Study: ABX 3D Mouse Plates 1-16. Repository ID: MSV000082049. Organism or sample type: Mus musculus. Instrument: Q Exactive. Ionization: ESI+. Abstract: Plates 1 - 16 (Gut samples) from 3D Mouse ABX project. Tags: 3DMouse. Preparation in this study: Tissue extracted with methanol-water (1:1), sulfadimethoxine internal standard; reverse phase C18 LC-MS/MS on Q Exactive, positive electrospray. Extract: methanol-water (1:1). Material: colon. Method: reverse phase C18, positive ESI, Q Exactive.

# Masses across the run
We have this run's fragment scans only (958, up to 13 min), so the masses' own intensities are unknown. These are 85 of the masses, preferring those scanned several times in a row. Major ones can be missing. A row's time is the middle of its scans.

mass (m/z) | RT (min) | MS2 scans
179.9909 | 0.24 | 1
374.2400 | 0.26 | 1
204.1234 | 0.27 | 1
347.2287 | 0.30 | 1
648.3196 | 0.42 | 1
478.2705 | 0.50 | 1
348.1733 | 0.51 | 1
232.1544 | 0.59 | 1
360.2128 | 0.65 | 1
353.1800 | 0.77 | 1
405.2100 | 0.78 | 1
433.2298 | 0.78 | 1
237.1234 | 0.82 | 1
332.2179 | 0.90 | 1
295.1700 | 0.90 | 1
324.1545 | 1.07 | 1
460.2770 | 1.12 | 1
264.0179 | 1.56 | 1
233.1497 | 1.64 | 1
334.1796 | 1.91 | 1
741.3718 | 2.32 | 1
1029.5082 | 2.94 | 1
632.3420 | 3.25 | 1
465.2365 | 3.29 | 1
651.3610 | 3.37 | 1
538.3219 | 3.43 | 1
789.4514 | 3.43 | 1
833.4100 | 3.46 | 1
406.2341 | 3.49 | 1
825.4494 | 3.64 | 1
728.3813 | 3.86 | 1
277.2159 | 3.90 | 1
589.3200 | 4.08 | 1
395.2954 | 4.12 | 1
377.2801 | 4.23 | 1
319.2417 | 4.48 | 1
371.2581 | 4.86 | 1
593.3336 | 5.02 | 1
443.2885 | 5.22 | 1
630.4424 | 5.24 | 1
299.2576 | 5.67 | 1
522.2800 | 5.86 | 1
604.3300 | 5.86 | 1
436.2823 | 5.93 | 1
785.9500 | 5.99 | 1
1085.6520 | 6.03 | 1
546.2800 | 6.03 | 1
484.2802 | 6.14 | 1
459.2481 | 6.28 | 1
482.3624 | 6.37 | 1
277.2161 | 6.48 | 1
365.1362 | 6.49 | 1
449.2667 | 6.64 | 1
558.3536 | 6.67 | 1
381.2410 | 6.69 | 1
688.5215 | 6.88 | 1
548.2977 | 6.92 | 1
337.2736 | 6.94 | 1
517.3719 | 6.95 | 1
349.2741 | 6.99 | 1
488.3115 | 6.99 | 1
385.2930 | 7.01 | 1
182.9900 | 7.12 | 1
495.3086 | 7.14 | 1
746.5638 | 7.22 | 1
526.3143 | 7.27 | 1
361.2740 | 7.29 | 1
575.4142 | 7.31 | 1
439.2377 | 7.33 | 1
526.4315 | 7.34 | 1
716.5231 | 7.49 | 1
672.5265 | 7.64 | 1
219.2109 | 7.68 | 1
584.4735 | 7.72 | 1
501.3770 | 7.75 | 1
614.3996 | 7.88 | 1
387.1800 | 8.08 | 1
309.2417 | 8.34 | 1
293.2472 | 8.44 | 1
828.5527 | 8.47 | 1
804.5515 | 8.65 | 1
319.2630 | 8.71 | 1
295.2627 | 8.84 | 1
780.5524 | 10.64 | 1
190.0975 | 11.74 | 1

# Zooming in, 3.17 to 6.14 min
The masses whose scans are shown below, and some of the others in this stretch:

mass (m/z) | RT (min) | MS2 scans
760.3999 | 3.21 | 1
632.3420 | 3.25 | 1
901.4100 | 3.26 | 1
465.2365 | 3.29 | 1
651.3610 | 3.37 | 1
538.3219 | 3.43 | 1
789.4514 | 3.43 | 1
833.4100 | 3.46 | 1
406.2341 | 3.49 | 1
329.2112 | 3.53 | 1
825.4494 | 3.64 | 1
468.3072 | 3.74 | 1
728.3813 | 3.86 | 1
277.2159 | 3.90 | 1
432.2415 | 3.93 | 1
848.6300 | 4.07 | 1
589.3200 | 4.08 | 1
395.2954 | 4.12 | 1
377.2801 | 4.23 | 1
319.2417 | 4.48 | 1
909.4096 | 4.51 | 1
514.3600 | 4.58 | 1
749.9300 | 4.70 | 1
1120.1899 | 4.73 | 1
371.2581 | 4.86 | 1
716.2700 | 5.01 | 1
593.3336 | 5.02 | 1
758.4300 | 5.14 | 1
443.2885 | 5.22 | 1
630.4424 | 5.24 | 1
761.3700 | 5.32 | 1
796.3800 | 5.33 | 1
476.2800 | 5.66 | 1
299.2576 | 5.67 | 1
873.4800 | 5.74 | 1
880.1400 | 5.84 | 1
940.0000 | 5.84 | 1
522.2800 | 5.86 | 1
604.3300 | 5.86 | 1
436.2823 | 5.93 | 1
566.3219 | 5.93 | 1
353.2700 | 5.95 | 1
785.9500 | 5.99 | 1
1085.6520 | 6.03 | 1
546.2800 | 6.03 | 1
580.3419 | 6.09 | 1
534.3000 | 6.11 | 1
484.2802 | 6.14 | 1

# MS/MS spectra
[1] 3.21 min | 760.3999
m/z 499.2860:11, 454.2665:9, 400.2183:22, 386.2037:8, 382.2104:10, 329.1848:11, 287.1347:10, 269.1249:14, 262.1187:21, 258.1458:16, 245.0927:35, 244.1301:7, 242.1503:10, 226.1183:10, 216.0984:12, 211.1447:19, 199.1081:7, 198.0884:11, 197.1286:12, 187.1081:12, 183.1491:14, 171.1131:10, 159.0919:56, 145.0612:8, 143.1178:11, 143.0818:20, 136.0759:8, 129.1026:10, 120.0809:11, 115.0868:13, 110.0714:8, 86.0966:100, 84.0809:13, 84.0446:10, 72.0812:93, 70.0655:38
Likely formula C35H53N9O10 ([M+H]+, ion C35H54N9O10+). (p = 0.77). Class: Polypeptides.
Assigned peaks: m/z 269.1249 C11H17N4O4+; m/z 262.1187 C13H16N3O3+; m/z 245.0927 C13H13N2O3+; m/z 242.1503 C11H20N3O3+; m/z 226.1183 C10H16N3O3+; m/z 216.0984 C8H14N3O4+; m/z 211.1447 C11H19N2O2+; m/z 199.1081 C9H15N2O3+; m/z 198.0884 C8H12N3O3+; m/z 197.1286 C10H17N2O2+; m/z 187.1081 C8H15N2O3+; m/z 183.1491 C10H19N2O+; m/z 171.1131 C8H15N2O2+; m/z 159.0919 C10H11N2+; m/z 145.0612 C5H9N2O3+; m/z 143.1178 C7H15N2O+; m/z 143.0818 C6H11N2O2+; m/z 136.0759 C8H10NO+; m/z 129.1026 C6H13N2O+; m/z 120.0809 C8H10N+; m/z 115.0868 C5H11N2O+; m/z 110.0714 C5H8N3+; m/z 86.0966 C5H12N+; m/z 84.0809 C5H10N+; m/z 84.0446 C4H6NO+; m/z 72.0812 C4H10N+; m/z 70.0655 C4H8N+

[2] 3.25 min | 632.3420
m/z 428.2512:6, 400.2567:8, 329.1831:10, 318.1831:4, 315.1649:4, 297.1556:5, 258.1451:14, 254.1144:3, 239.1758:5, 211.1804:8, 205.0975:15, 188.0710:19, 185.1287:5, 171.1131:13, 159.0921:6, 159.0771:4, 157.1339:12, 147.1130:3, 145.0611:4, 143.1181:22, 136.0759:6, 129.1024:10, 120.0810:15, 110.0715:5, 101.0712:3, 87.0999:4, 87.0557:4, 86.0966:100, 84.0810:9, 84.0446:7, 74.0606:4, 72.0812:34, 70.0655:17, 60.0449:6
Best ion formula, uncertain: C30H46N7O8+. (p = 0.59).
Assigned peaks: m/z 428.2512 C19H34N5O6+; m/z 400.2567 C18H34N5O5+; m/z 329.1831 C14H25N4O5+; m/z 258.1451 C11H20N3O4+; m/z 239.1758 C13H23N2O2+; m/z 211.1804 C12H23N2O+; m/z 205.0975 C11H13N2O2+; m/z 188.0710 C11H10NO2+; m/z 185.1287 C9H17N2O2+; m/z 171.1131 C8H15N2O2+; m/z 159.0921 C10H11N2+; m/z 157.1339 C8H17N2O+; m/z 145.0611 C5H9N2O3+; m/z 143.1181 C7H15N2O+; m/z 136.0759 C8H10NO+; m/z 129.1024 C6H13N2O+; m/z 120.0810 C8H10N+; m/z 110.0715 C5H8N3+; m/z 86.0966 C5H12N+; m/z 84.0810 C5H10N+; m/z 84.0446 C4H6NO+; m/z 72.0812 C4H10N+; m/z 70.0655 C4H8N+; m/z 60.0449 C2H6NO+

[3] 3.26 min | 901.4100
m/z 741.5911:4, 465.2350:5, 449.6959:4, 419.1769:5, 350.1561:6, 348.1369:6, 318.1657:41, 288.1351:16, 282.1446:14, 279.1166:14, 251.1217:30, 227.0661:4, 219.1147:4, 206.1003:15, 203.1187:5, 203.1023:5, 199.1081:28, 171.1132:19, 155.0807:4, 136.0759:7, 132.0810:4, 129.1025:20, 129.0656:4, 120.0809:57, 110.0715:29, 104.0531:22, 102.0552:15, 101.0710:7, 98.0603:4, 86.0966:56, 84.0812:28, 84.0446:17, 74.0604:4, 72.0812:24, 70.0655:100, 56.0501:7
Low-mass fragments fit 171.1132 C8H15N2O2+, 136.0759 C8H10NO+, 129.1025 C6H13N2O+, 120.0809 C8H10N+, 110.0715 C5H8N3+, 102.0552 C4H8NO2+, 101.0710 C4H9N2O+, 86.0966 C5H12N+, 84.0812 C5H10N+, 84.0446 C4H6NO+, 72.0812 C4H10N+, 70.0655 C4H8N+, 56.0501 C3H6N+.

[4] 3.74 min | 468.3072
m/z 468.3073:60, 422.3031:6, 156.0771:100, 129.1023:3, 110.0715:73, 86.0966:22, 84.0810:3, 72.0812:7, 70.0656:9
Likely formula C24H41N3O6 ([M+H]+, ion C24H42N3O6+). (p = 0.93). Class: Carboxylic acids and derivatives.
Assigned peaks: m/z 468.3073 precursor; m/z 422.3031 C23H40N3O4+ (CH2O2 lost); m/z 156.0771 C6H10N3O2+; m/z 110.0715 C5H8N3+; m/z 86.0966 C5H12N+; m/z 72.0812 C4H10N+; m/z 70.0656 C4H8N+

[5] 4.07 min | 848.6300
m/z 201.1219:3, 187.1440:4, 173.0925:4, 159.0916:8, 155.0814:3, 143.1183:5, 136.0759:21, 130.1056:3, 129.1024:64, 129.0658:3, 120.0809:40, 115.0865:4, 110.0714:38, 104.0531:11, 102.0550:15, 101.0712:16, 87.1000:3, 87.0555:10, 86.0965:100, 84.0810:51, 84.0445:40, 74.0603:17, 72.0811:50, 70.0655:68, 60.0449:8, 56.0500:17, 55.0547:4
Low-mass fragments fit 159.0916 C10H11N2+, 136.0759 C8H10NO+, 129.1024 C6H13N2O+, 120.0809 C8H10N+, 110.0714 C5H8N3+, 102.0550 C4H8NO2+, 101.0712 C4H9N2O+, 87.0555 C3H7N2O+, 86.0965 C5H12N+, 84.0810 C5H10N+, 84.0445 C4H6NO+, 74.0603 C3H8NO+, 72.0811 C4H10N+, 70.0655 C4H8N+, 60.0449 C2H6NO+, 56.0500 C3H6N+.

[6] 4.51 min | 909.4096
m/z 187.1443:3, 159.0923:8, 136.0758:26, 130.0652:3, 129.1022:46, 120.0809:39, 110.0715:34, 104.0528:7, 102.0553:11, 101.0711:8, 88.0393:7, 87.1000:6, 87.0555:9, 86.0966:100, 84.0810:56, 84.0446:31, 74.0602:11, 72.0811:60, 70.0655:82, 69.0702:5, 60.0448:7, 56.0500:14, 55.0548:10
Low-mass fragments fit 159.0923 C10H11N2+, 136.0758 C8H10NO+, 129.1022 C6H13N2O+, 120.0809 C8H10N+, 110.0715 C5H8N3+, 102.0553 C4H8NO2+, 101.0711 C4H9N2O+, 88.0393 C3H6NO2+, 87.0555 C3H7N2O+, 86.0966 C5H12N+, 84.0810 C5H10N+, 84.0446 C4H6NO+, 74.0602 C3H8NO+, 72.0811 C4H10N+, 70.0655 C4H8N+, 69.0702 C5H9+, 60.0448 C2H6NO+, 56.0500 C3H6N+, 55.0548 C4H7+.

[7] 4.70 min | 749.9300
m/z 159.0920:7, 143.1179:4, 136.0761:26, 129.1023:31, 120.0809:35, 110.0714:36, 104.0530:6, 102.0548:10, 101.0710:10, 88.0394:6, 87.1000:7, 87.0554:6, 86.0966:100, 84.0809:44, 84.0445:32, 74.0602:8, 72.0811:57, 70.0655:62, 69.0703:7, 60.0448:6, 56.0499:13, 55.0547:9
Low-mass fragments fit 159.0920 C10H11N2+, 136.0761 C8H10NO+, 129.1023 C6H13N2O+, 120.0809 C8H10N+, 110.0714 C5H8N3+, 102.0548 C4H8NO2+, 101.0710 C4H9N2O+, 88.0394 C3H6NO2+, 87.0554 C3H7N2O+, 86.0966 C5H12N+, 84.0809 C5H10N+, 84.0445 C4H6NO+, 74.0602 C3H8NO+, 72.0811 C4H10N+, 70.0655 C4H8N+, 69.0703 C5H9+, 60.0448 C2H6NO+, 56.0499 C3H6N+, 55.0547 C4H7+.

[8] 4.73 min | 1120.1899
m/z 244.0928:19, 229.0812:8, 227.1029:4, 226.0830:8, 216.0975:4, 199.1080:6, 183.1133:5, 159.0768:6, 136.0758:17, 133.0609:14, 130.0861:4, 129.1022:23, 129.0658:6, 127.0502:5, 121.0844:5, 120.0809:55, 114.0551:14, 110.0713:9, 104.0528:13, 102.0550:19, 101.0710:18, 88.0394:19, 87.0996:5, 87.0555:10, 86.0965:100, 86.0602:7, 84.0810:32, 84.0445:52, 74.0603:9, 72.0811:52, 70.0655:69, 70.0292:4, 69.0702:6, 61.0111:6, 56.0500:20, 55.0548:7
Low-mass fragments fit 159.0768 C6H11N2O3+, 136.0758 C8H10NO+, 129.1022 C6H13N2O+, 129.0658 C5H9N2O2+, 120.0809 C8H10N+, 114.0551 C5H8NO2+, 110.0713 C5H8N3+, 102.0550 C4H8NO2+, 101.0710 C4H9N2O+, 88.0394 C3H6NO2+, 87.0555 C3H7N2O+, 86.0965 C5H12N+, 86.0602 C4H8NO+, 84.0810 C5H10N+, 84.0445 C4H6NO+, 74.0603 C3H8NO+, 72.0811 C4H10N+, 70.0655 C4H8N+, 69.0702 C5H9+, 56.0500 C3H6N+, 55.0548 C4H7+.

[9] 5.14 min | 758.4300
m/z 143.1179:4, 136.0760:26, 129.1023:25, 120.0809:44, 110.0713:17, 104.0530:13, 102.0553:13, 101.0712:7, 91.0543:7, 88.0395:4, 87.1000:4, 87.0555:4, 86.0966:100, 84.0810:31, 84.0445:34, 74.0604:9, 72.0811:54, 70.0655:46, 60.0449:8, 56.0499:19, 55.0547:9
Low-mass fragments fit 136.0760 C8H10NO+, 129.1023 C6H13N2O+, 120.0809 C8H10N+, 110.0713 C5H8N3+, 102.0553 C4H8NO2+, 101.0712 C4H9N2O+, 91.0543 C7H7+, 86.0966 C5H12N+, 84.0810 C5H10N+, 84.0445 C4H6NO+, 74.0604 C3H8NO+, 72.0811 C4H10N+, 70.0655 C4H8N+, 60.0449 C2H6NO+, 56.0499 C3H6N+, 55.0547 C4H7+.

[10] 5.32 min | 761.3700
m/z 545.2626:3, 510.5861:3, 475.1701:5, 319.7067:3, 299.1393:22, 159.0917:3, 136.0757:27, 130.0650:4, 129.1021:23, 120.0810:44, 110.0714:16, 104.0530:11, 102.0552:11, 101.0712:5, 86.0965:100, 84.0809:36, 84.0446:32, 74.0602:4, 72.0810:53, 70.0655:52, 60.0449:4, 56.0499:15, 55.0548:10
Low-mass fragments fit 136.0757 C8H10NO+, 120.0810 C8H10N+, 110.0714 C5H8N3+, 102.0552 C4H8NO2+, 101.0712 C4H9N2O+, 86.0965 C5H12N+, 84.0809 C5H10N+, 84.0446 C4H6NO+, 72.0810 C4H10N+, 70.0655 C4H8N+, 56.0499 C3H6N+, 55.0548 C4H7+.

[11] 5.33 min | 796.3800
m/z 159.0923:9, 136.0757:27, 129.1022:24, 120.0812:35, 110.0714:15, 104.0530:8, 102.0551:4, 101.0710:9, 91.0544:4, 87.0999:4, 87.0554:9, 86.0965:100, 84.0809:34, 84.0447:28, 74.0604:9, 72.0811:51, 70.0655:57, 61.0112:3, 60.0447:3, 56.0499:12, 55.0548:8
Low-mass fragments fit 159.0923 C10H11N2+, 136.0757 C8H10NO+, 129.1022 C6H13N2O+, 120.0812 C8H10N+, 110.0714 C5H8N3+, 101.0710 C4H9N2O+, 87.0554 C3H7N2O+, 86.0965 C5H12N+, 84.0809 C5H10N+, 84.0447 C4H6NO+, 74.0604 C3H8NO+, 72.0811 C4H10N+, 70.0655 C4H8N+, 56.0499 C3H6N+, 55.0548 C4H7+.

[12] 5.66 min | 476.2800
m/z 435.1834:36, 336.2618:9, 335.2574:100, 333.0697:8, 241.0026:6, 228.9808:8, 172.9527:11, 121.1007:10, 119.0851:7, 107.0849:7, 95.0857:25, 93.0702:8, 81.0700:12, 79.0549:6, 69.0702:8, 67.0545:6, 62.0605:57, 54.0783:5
Likely formula C23H42NO7P ([M+H]+, ion C23H43NO7P+). (p = 0.95). Class: Glycerophospholipids.
Assigned peaks: m/z 335.2574 C21H35O3+; m/z 121.1007 C9H13+; m/z 119.0851 C9H11+; m/z 107.0849 C8H11+; m/z 95.0857 C7H11+; m/z 93.0702 C7H9+; m/z 81.0700 C6H9+; m/z 79.0549 C6H7+; m/z 69.0702 C5H9+; m/z 67.0545 C5H7+; m/z 62.0605 C2H8NO+

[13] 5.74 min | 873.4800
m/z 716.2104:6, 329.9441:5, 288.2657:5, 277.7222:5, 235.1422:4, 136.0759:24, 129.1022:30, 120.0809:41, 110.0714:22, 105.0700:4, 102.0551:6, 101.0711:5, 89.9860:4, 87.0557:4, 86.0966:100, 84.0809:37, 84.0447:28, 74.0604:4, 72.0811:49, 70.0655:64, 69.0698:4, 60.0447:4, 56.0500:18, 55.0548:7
Low-mass fragments fit 136.0759 C8H10NO+, 129.1022 C6H13N2O+, 120.0809 C8H10N+, 110.0714 C5H8N3+, 102.0551 C4H8NO2+, 86.0966 C5H12N+, 84.0809 C5H10N+, 84.0447 C4H6NO+, 72.0811 C4H10N+, 70.0655 C4H8N+, 56.0500 C3H6N+, 55.0548 C4H7+.

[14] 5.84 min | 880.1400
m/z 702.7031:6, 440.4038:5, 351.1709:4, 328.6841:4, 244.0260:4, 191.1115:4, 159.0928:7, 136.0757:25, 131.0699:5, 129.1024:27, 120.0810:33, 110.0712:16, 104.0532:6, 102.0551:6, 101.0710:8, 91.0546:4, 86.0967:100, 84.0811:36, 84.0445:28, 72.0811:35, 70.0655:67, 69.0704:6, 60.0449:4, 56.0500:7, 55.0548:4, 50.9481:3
Low-mass fragments fit 136.0757 C8H10NO+, 129.1024 C6H13N2O+, 120.0810 C8H10N+, 110.0712 C5H8N3+, 102.0551 C4H8NO2+, 101.0710 C4H9N2O+, 86.0967 C5H12N+, 84.0811 C5H10N+, 84.0445 C4H6NO+, 72.0811 C4H10N+, 70.0655 C4H8N+, 69.0704 C5H9+, 56.0500 C3H6N+.

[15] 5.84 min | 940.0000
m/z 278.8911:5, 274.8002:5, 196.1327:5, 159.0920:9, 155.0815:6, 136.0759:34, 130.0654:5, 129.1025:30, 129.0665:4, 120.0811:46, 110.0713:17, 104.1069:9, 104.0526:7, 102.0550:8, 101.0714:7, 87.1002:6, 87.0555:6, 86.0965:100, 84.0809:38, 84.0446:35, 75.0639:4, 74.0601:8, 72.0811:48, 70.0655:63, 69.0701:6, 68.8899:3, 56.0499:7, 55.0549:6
Low-mass fragments fit 159.0920 C10H11N2+, 155.0815 C7H11N2O2+, 136.0759 C8H10NO+, 129.1025 C6H13N2O+, 120.0811 C8H10N+, 110.0713 C5H8N3+, 104.1069 C5H14NO+, 102.0550 C4H8NO2+, 101.0714 C4H9N2O+, 87.0555 C3H7N2O+, 86.0965 C5H12N+, 84.0809 C5H10N+, 84.0446 C4H6NO+, 74.0601 C3H8NO+, 72.0811 C4H10N+, 70.0655 C4H8N+, 69.0701 C5H9+, 56.0499 C3H6N+, 55.0549 C4H7+.

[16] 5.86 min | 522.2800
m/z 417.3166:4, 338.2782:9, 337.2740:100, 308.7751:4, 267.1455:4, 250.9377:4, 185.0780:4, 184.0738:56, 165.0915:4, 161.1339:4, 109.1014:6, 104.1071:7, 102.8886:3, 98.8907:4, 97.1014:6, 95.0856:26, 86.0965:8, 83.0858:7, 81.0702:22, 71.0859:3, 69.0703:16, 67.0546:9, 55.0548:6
Likely formula C24H44NO9P ([M+H]+, ion C24H45NO9P+). (p = 0.92). Class: Glycerophospholipids.
Assigned peaks: m/z 337.2740 C21H37O3+; m/z 184.0738 C5H15NO4P+; m/z 165.0915 C10H13O2+; m/z 109.1014 C8H13+; m/z 104.1071 C5H14NO+; m/z 97.1014 C7H13+; m/z 95.0856 C7H11+; m/z 86.0965 C5H12N+; m/z 83.0858 C6H11+; m/z 81.0702 C6H9+; m/z 69.0703 C5H9+; m/z 67.0546 C5H7+; m/z 55.0548 C4H7+

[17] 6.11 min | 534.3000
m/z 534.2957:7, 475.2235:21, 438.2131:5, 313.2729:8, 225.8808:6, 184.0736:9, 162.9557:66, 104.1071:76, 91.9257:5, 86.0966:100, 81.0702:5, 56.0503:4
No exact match. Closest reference: LPC 16:0 ([M+Na]+ 518.3217), shifted by +15.9772 (+S -O). That gives C24H50NO6PS ([M+Na]+). The formula is firmer than the structure.
Assigned peaks: m/z 534.2957 precursor; m/z 313.2729 C19H37O3+; m/z 104.1071 C5H14NO+; m/z 86.0966 C5H12N+; m/z 81.0702 C6H9+

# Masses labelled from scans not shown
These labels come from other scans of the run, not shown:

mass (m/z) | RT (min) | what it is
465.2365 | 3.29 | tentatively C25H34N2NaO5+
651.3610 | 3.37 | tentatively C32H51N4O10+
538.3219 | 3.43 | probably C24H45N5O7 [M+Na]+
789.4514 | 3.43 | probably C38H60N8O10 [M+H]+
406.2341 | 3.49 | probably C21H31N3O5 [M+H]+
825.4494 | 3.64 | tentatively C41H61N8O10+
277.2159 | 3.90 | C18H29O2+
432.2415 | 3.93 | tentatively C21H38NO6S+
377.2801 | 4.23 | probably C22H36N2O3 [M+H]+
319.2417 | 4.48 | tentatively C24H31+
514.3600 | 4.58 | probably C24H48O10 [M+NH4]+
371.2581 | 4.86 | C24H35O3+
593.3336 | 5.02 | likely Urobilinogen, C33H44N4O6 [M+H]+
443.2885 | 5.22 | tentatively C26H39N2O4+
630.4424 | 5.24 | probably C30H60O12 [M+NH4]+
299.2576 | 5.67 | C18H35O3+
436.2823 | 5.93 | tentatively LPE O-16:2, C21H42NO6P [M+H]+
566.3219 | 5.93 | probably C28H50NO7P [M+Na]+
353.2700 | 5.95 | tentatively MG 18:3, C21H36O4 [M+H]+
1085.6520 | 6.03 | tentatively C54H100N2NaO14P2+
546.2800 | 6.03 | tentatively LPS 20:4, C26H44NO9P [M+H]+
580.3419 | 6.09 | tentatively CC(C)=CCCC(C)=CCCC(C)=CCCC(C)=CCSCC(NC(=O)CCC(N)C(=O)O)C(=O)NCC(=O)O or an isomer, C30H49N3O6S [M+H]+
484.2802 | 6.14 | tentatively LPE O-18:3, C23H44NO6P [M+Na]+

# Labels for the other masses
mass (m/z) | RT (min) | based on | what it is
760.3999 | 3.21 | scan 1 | probably C35H53N9O10 [M+H]+
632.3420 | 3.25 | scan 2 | tentatively C30H46N7O8+
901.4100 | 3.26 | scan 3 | not assigned
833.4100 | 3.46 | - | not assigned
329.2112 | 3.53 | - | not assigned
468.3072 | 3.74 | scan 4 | probably C24H41N3O6 [M+H]+
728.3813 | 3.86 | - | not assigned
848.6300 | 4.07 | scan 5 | not assigned
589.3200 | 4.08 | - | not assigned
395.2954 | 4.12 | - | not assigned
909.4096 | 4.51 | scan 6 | not assigned
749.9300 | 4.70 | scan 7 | not assigned
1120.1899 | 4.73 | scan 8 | not assigned
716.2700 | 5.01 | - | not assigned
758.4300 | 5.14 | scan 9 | not assigned
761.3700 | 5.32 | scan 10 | not assigned
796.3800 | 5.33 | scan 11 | not assigned
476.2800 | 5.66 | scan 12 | probably C23H42NO7P [M+H]+
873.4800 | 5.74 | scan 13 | not assigned
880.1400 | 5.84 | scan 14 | not assigned
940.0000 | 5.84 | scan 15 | not assigned
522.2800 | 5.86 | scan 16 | probably C24H44NO9P [M+H]+
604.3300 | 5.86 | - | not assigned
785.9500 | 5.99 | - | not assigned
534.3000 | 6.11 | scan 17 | probably C24H50NO6PS [M+Na]+